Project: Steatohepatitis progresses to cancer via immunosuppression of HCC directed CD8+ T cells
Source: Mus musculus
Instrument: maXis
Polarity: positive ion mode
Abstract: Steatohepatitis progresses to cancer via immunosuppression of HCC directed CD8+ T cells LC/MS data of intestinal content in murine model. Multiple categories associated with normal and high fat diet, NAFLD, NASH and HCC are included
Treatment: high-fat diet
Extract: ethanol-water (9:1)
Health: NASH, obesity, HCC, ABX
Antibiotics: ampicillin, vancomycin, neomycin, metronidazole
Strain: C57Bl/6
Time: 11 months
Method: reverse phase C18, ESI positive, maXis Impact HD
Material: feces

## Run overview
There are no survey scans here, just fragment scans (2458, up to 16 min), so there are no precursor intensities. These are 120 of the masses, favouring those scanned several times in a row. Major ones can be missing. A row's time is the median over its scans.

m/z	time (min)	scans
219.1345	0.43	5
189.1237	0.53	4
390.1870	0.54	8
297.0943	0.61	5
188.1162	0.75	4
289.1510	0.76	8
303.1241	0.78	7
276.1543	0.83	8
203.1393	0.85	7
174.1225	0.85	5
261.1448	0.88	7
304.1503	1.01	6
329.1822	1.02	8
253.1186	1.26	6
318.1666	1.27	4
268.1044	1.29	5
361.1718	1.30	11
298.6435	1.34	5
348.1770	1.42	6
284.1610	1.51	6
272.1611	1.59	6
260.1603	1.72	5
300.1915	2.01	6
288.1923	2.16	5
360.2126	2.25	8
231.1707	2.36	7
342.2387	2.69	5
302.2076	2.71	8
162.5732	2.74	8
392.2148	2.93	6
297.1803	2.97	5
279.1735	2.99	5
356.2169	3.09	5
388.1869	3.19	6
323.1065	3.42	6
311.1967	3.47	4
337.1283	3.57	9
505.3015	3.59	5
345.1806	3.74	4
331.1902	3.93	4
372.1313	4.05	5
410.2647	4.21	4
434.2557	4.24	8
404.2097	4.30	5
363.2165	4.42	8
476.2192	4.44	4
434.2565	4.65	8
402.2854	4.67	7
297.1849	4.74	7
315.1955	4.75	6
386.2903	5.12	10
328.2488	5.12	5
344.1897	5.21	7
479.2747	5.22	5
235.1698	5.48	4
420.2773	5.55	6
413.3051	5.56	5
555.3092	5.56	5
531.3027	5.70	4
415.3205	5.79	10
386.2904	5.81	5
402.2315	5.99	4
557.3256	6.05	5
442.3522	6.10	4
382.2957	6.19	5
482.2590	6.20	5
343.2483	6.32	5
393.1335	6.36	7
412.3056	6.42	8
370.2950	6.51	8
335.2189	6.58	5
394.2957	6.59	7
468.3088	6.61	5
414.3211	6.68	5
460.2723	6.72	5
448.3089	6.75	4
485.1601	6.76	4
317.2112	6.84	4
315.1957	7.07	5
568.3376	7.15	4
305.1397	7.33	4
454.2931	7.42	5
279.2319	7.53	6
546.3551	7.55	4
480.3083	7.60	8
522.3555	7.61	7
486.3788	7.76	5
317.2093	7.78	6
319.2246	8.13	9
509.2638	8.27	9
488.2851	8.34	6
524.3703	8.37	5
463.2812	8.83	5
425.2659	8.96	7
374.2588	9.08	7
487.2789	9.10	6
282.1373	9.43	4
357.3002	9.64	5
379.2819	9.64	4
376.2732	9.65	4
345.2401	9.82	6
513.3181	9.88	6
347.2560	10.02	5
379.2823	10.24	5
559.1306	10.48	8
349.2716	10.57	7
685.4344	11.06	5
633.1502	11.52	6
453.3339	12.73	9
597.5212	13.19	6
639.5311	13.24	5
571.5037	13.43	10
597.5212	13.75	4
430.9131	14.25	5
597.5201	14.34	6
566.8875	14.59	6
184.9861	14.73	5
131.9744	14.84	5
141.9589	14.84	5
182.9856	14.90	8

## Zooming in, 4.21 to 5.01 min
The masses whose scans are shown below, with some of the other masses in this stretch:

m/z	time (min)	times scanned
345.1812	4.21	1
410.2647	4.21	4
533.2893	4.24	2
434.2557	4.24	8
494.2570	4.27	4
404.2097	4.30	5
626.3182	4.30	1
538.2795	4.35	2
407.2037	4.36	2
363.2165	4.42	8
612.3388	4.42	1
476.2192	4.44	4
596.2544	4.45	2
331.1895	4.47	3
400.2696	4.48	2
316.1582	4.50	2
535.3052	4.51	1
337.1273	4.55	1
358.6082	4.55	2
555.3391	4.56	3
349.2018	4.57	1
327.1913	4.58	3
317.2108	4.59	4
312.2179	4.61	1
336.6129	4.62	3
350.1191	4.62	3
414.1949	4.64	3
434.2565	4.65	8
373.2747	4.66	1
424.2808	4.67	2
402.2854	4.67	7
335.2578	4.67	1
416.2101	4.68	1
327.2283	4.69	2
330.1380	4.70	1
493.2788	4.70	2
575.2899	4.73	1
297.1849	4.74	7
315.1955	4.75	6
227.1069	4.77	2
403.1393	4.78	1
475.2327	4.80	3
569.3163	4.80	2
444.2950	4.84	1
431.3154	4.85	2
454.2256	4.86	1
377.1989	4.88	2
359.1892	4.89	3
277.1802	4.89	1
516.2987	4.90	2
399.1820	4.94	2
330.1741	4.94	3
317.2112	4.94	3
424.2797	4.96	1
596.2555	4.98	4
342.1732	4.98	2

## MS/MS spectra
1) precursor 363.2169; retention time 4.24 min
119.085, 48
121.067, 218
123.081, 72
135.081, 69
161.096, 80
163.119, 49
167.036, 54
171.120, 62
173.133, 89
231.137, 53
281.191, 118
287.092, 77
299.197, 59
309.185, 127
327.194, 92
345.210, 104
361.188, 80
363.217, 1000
C21H31O5+ fits the precursor's mass; [M+H]+ of C21H30O5. Structure not assigned.
Annotated peaks:
  119.085 C9H11+
  121.067 C8H9O+
  123.081 C8H11O+
  135.081 C9H11O+
  161.096 C11H13O+
  167.036 C8H7O4+
  173.133 C13H17+
  231.137 C15H19O2+
  281.191 C20H25O+
  309.185 C21H25O2+ (3 H2O lost)
  327.194 C21H27O3+ (2 H2O lost)
  345.210 C21H29O4+ (H2O lost)
  363.217 precursor

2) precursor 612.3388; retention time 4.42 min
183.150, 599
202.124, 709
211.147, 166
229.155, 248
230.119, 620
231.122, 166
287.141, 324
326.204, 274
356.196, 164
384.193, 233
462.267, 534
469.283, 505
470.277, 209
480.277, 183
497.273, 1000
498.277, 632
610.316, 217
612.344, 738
C32H46N5O7+; most likely C32H45N5O7 as [M+H]+. No structure assigned. This scan alone may not settle the call. Confidence 0.82.
Annotated peaks:
  183.150 C10H19N2O+
  202.124 C13H16NO+
  211.147 C16H19+
  229.155 C11H21N2O3+
  230.119 C14H16NO2+
  326.204 C11H28N5O6+
  497.273 C27H37N4O5+
  612.344 precursor

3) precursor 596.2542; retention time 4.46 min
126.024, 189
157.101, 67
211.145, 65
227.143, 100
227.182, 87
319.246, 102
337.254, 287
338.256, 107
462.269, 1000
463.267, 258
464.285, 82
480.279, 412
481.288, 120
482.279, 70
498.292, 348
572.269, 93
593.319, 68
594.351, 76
Tentatively 3-Sulfocholyltaurine, CC(CCC(=O)NCCS(=O)(=O)O)C1CCC2C3C(O)CC4CC(OS(=O)(=O)O)CCC4(C)C3CC(O)C12C or a related isomer (C26H45NO10S2, [M+H]+). Confidence 0.52. Class: Steroids and steroid derivatives.
Annotated peaks:
  126.024 C2H8NO3S+
  157.101 C12H13+
  227.143 C16H19O+
  498.292 C26H44NO6S+ (H2O4S lost)
Possible structures for C26H45NO10S2 [M+H]+ (probability):
  3-Sulfocholyltaurine, CC(CCC(=O)NCCS(=O)(=O)O)C1CCC2C3C(O)CC4CC(OS(=O)(=O)O)CCC4(C)C3CC(O)C12C (32%)
  CC(CCC(=O)NCCS(=O)(=O)O)C1CCC2C3C(OS(=O)(=O)O)CC4CC(O)CCC4(C)C3CC(O)C12C (7%)
  CC(CCC(=O)NCCS(=O)(=O)O)C1CCC2C3C(OS(=O)(=O)O)C(O)C4CC(O)CCC4(C)C3CCC12C (3%)
  not listed (58%)

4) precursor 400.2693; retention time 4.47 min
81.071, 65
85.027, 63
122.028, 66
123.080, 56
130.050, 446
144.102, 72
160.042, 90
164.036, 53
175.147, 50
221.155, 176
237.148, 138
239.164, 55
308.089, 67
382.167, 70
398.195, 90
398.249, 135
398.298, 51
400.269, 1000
Best ion formula, uncertain: C21H38NO6+. Confidence 0.61.
Annotated peaks:
  81.071 C6H9+
  85.027 C4H5O2+
  123.080 C8H11O+
  130.050 C5H8NO3+
  144.102 C7H14NO2+
  164.036 C8H6NO3+
  175.147 C13H19+
  221.155 C14H21O2+
  237.148 C14H21O3+
  239.164 C14H23O3+
  400.269 precursor

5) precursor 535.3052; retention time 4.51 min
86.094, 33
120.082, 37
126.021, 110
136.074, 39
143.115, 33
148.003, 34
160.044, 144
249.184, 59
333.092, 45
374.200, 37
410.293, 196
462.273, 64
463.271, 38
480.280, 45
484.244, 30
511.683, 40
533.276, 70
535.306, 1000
Best ion formula, uncertain: C25H47N2O8S+. This scan alone may not settle the call. Confidence 0.72.
Annotated peaks:
  120.082 C8H10N+
  126.021 C2H8NO3S+
  136.074 C8H10NO+
  160.044 C6H10NO2S+
  374.200 C18H32NO5S+
  463.271 C23H43O7S+ (C2H4N2O lost)
  535.306 precursor
Possible structures for C25H46N2O8S [M+H]+ (probability):
  C[N+](C)(C)CC(CC(=O)[O-])OC(=O)CCCCCCCC=CCCCCCC(=O)NCCS(=O)(=O)O (in silico) (13%)
  not listed (87%)

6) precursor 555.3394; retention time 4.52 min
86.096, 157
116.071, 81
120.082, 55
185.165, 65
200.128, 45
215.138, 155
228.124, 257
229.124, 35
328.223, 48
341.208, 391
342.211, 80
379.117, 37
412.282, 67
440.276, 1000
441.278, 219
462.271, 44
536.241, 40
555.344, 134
C27H47N4O8+; most likely C27H46N4O8 as [M+H]+. No structure assigned. Confidence 0.93. Class: Carboxylic acids and derivatives.
Annotated peaks:
  86.096 C5H12N+
  116.071 C5H10NO2+
  120.082 C8H10N+
  185.165 C10H21N2O+
  200.128 C10H18NO3+
  215.138 C10H19N2O3+
  228.124 C11H18NO4+
  328.223 C16H30N3O4+
  341.208 C17H29N2O5+
  440.276 C22H38N3O6+
  555.344 precursor

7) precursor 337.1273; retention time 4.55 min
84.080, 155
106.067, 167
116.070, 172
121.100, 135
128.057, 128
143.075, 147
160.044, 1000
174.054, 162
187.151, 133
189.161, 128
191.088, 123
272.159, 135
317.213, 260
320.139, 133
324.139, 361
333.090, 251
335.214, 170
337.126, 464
By mass alone: 116.070 C5H10NO2+, 84.080 C5H10N+. Possible markers: 84.080 (lysine or pipecolate immonium). Formula: undetermined. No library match.

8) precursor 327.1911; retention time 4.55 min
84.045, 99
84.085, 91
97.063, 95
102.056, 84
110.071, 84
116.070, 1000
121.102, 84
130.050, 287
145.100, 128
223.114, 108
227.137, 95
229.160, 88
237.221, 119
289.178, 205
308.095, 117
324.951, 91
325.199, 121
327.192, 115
C16H27N2O5+; most likely C16H26N2O5 as [M+H]+. No structure assigned. This scan alone may not settle the call. Confidence 0.74.
Annotated peaks:
  84.045 C4H6NO+
  102.056 C4H8NO2+
  116.070 C5H10NO2+
  121.102 C9H13+
  130.050 C5H8NO3+
  145.100 C11H13+
  289.178 C13H25N2O5+ (C3H2 lost)
  327.192 precursor

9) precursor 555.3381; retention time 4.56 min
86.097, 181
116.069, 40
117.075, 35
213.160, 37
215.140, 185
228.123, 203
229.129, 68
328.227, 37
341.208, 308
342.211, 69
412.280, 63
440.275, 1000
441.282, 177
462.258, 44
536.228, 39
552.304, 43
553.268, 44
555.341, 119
C27H47N4O8+; most likely C27H46N4O8 as [M+H]+. No structure assigned. Confidence 0.92. Class: Carboxylic acids and derivatives.
Annotated peaks:
  86.097 C5H12N+
  215.140 C10H19N2O3+
  228.123 C11H18NO4+
  341.208 C17H29N2O5+
  412.280 C21H38N3O5+
  440.275 C22H38N3O6+
  462.258 C24H36N3O6+
  555.341 precursor

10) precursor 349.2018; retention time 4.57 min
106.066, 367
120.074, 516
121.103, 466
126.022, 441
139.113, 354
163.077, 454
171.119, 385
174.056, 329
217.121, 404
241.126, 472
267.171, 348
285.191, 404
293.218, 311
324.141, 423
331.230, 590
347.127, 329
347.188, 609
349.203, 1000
Best ion formula, uncertain: C20H29O5+. Much of the strong signal is not assigned to this ion.

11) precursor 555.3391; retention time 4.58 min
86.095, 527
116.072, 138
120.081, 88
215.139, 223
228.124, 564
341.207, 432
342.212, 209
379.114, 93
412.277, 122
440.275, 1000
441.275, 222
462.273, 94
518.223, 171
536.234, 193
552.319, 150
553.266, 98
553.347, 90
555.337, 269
C27H47N4O8+; most likely C27H46N4O8 as [M+H]+. No structure assigned. Confidence 0.90. Class: Carboxylic acids and derivatives.
Annotated peaks:
  86.095 C5H12N+
  116.072 C5H10NO2+
  120.081 C8H10N+
  215.139 C10H19N2O3+
  228.124 C11H18NO4+
  440.275 C22H38N3O6+
  555.337 precursor

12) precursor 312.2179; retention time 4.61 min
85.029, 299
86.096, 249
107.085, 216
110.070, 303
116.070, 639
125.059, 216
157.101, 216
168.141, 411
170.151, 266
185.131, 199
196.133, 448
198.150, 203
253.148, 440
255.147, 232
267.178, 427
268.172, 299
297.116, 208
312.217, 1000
Best ion formula, uncertain: C17H30NO4+. This scan alone may not settle the call. Much of the strong signal is not assigned to this ion.

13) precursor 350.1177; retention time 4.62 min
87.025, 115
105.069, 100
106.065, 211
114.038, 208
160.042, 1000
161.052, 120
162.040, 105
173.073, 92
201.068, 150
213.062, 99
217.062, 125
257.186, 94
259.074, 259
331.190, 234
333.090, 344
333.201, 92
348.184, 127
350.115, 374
Tentatively Ampicillin, CC1(C)SC2C(NC(=O)C(N)c3ccccc3)C(=O)N2C1C(=O)O or a related isomer (C16H19N3O4S, [M+H]+). Confidence 0.57.
Annotated peaks:
  87.025 C4H7S+
  105.069 C8H9+
  106.065 C7H8N+
  114.038 C5H8NS+
  160.042 C6H10NO2S+
  217.062 C11H9N2O3+
  333.090 C16H17N2O4S+ (NH3 lost)
  350.115 precursor

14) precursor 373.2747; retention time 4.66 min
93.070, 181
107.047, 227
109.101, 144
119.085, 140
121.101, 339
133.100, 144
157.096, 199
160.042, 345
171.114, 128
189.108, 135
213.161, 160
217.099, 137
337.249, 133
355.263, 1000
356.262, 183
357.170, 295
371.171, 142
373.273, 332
Best ion formula, uncertain: C24H37O3+.

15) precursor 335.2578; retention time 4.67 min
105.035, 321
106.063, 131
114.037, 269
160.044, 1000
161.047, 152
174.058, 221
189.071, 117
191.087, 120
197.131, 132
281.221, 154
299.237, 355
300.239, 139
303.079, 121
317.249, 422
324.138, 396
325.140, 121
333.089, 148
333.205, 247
C21H35O3+; most likely C21H34O3 as [M+H]+. No structure assigned. Much of the strong signal is not assigned to this ion.

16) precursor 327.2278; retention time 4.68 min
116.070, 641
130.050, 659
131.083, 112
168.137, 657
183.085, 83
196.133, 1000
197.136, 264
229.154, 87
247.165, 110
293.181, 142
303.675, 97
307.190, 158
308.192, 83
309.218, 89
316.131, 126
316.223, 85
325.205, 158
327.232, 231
C17H31N2O4+; most likely C17H30N2O4 as [M+H]+. No structure assigned. Confidence 0.82. Class: Carboxylic acids and derivatives.
Annotated peaks:
  116.070 C5H10NO2+
  130.050 C5H8NO3+
  131.083 C5H11N2O2+
  168.137 C10H18NO+
  196.133 C11H18NO2+
  229.154 C11H21N2O3+ (C6H10O lost)
  247.165 C11H23N2O4+ (C6H8 lost)
  309.218 C17H29N2O3+ (H2O lost)
  327.232 precursor

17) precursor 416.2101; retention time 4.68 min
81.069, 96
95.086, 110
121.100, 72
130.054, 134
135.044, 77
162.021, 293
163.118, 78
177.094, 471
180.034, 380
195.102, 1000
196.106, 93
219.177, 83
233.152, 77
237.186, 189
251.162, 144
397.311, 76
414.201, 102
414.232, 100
Formula: undetermined. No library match.

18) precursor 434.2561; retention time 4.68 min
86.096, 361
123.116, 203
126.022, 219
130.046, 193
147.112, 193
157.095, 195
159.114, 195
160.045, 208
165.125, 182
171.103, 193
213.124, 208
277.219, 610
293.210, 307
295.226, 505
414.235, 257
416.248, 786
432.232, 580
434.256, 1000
Neutral losses: H2O to 416.248. By mass alone: 86.096 C5H12N+. Possible markers: 86.096 (leucine or isoleucine immonium). Formula: undetermined. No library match.

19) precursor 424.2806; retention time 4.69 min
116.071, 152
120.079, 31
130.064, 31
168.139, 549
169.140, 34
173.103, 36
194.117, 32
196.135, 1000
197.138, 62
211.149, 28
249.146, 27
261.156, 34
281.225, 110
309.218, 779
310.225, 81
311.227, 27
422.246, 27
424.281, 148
C22H38N3O5+; most likely C22H37N3O5 as [M+H]+. No structure assigned. Confidence 0.95.
Annotated peaks:
  116.071 C5H10NO2+
  168.139 C10H18NO+
  196.135 C11H18NO2+
  309.218 C17H29N2O3+
  424.281 precursor

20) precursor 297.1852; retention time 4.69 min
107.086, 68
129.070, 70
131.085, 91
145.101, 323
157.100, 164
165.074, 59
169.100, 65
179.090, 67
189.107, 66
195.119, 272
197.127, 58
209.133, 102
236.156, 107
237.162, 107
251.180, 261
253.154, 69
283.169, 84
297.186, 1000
Ion formula C20H25O2+; adduct and structure open. Confidence 0.97.
Annotated peaks:
  107.086 C8H11+
  129.070 C10H9+
  131.085 C10H11+
  145.101 C11H13+
  157.100 C12H13+
  169.100 C13H13+
  195.119 C15H15+
  209.133 C16H17+ (C4H8O2 lost)
  237.162 C18H21+ (C2H4O2 lost)
  251.180 C19H23+ (CH2O2 lost)
  283.169 C19H23O2+ (CH2 lost)
  297.186 precursor
Possible structures (probability):
  CC(C)(O)c1ccc2c(c1)C(O)CC1C(C)(C(=O)O)CCCC21C as [M+H-2H2O]+ (15%)
  CC(C)c1ccc2c(c1)C(=O)CC1C(C)(C(=O)O)CCCC21C as [M+H-H2O]+ (4%)
  not listed (81%)

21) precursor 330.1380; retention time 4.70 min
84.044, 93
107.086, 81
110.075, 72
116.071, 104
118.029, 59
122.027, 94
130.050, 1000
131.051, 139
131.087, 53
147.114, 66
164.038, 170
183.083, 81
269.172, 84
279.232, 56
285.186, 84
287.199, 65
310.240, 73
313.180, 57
Best ion formula, uncertain: C15H24NO5S+. Confidence 0.60.
Annotated peaks:
  84.044 C4H6NO+
  107.086 C8H11+
  116.071 C5H10NO2+
  118.029 C7H4NO+
  122.027 C3H8NO2S+
  130.050 C5H8NO3+
  131.051 C9H7O+
  131.087 C10H11+
  164.038 C5H10NO3S+
  183.083 C10H15OS+

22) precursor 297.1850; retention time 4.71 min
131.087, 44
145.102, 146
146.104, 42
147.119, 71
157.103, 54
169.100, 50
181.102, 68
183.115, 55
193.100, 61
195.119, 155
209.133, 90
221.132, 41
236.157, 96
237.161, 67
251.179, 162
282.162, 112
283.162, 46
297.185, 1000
Precursor ion composition C20H25O2+; no structure assigned.
Annotated peaks:
  131.087 C10H11+
  145.102 C11H13+
  147.119 C11H15+
  169.100 C13H13+
  181.102 C14H13+
  193.100 C15H13+
  195.119 C15H15+
  209.133 C16H17+ (C4H8O2 lost)
  221.132 C17H17+ (C3H8O2 lost)
  251.179 C19H23+ (CH2O2 lost)
  297.185 precursor

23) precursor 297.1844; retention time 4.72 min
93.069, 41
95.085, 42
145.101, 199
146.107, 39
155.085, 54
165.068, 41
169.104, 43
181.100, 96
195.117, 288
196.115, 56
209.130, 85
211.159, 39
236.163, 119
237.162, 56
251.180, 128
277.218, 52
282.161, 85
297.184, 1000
Ion formula C20H25O2+; adduct and structure open. Confidence 0.95.
Annotated peaks:
  93.069 C7H9+
  95.085 C7H11+
  145.101 C11H13+
  155.085 C12H11+
  195.117 C15H15+
  251.180 C19H23+ (CH2O2 lost)
  297.184 precursor
Possible structures for C20H28O4 [M+H-2H2O]+ (probability):
  CC(C)(O)c1ccc2c(c1)C(O)CC1C(C)(C(=O)O)CCCC21C (21%)
  not listed (79%)

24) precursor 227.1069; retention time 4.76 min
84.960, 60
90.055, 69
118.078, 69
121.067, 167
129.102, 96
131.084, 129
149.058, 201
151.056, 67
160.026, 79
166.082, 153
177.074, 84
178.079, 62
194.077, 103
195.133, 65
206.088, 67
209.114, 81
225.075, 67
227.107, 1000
By mass alone: 90.055 C3H8NO2+. Formula: undetermined. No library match.

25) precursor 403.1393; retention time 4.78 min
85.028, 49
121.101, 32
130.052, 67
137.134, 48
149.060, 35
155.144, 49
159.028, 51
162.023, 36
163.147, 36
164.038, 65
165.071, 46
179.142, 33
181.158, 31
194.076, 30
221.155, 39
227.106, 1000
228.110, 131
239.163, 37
C21H23O8+; most likely C21H22O8 as [M+H]+. No structure assigned. Confidence 0.78.
Annotated peaks:
  85.028 C4H5O2+
  137.134 C10H17+
  159.028 C6H7O5+
  165.071 C13H9+
  227.106 C15H15O2+

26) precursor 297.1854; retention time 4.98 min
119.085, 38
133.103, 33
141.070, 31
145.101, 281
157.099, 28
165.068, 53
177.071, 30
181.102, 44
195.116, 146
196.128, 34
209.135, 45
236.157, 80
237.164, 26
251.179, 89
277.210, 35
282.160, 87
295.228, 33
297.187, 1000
Ion formula C20H25O2+; adduct and structure open. Confidence 0.95.
Annotated peaks:
  119.085 C9H11+
  141.070 C11H9+
  145.101 C11H13+
  181.102 C14H13+
  195.116 C15H15+
  237.164 C18H21+ (C2H4O2 lost)
  251.179 C19H23+ (CH2O2 lost)
  297.187 precursor

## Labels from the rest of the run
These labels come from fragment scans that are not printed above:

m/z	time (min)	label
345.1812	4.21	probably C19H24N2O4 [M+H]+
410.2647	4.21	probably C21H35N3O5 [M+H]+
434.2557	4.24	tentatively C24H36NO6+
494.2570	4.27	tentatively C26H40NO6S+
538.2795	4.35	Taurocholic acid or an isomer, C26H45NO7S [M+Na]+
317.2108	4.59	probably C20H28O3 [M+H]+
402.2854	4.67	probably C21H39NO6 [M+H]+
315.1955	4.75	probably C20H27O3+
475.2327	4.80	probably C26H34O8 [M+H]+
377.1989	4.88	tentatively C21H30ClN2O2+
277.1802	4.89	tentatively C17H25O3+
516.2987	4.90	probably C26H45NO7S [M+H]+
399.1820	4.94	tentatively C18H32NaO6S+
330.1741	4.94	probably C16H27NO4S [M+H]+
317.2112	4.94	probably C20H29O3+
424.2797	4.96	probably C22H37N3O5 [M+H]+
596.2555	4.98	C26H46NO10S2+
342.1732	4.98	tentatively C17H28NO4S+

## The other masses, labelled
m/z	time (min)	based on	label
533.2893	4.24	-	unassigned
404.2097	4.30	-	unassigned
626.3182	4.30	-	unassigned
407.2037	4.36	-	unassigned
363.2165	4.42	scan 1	probably C21H30O5 [M+H]+
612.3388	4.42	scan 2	probably C32H45N5O7 [M+H]+
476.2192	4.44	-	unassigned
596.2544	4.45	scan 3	tentatively 3-Sulfocholyltaurine or an isomer, C26H45NO10S2 [M+H]+
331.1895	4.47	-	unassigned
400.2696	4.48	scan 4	tentatively C21H38NO6+
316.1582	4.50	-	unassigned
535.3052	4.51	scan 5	tentatively C25H47N2O8S+
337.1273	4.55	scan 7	unassigned
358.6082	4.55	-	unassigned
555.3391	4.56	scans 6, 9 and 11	probably C27H46N4O8 [M+H]+
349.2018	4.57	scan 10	tentatively C20H29O5+ (the spectrum may be mixed)
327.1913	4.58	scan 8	probably C16H26N2O5 [M+H]+
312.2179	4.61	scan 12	tentatively C17H30NO4+ (the spectrum may be mixed)
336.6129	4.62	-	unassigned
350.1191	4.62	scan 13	tentatively Ampicillin or an isomer, C16H19N3O4S [M+H]+
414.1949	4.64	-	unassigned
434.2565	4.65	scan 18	unassigned
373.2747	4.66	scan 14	tentatively C24H37O3+
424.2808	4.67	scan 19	probably C22H37N3O5 [M+H]+
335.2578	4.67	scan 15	probably C21H34O3 [M+H]+ (the spectrum may be mixed)
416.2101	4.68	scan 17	unassigned
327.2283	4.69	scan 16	probably C17H30N2O4 [M+H]+
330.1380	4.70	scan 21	tentatively C15H24NO5S+
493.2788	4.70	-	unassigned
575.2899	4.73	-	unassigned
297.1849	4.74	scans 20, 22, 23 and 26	C20H25O2+
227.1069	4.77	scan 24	unassigned
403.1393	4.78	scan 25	probably C21H22O8 [M+H]+
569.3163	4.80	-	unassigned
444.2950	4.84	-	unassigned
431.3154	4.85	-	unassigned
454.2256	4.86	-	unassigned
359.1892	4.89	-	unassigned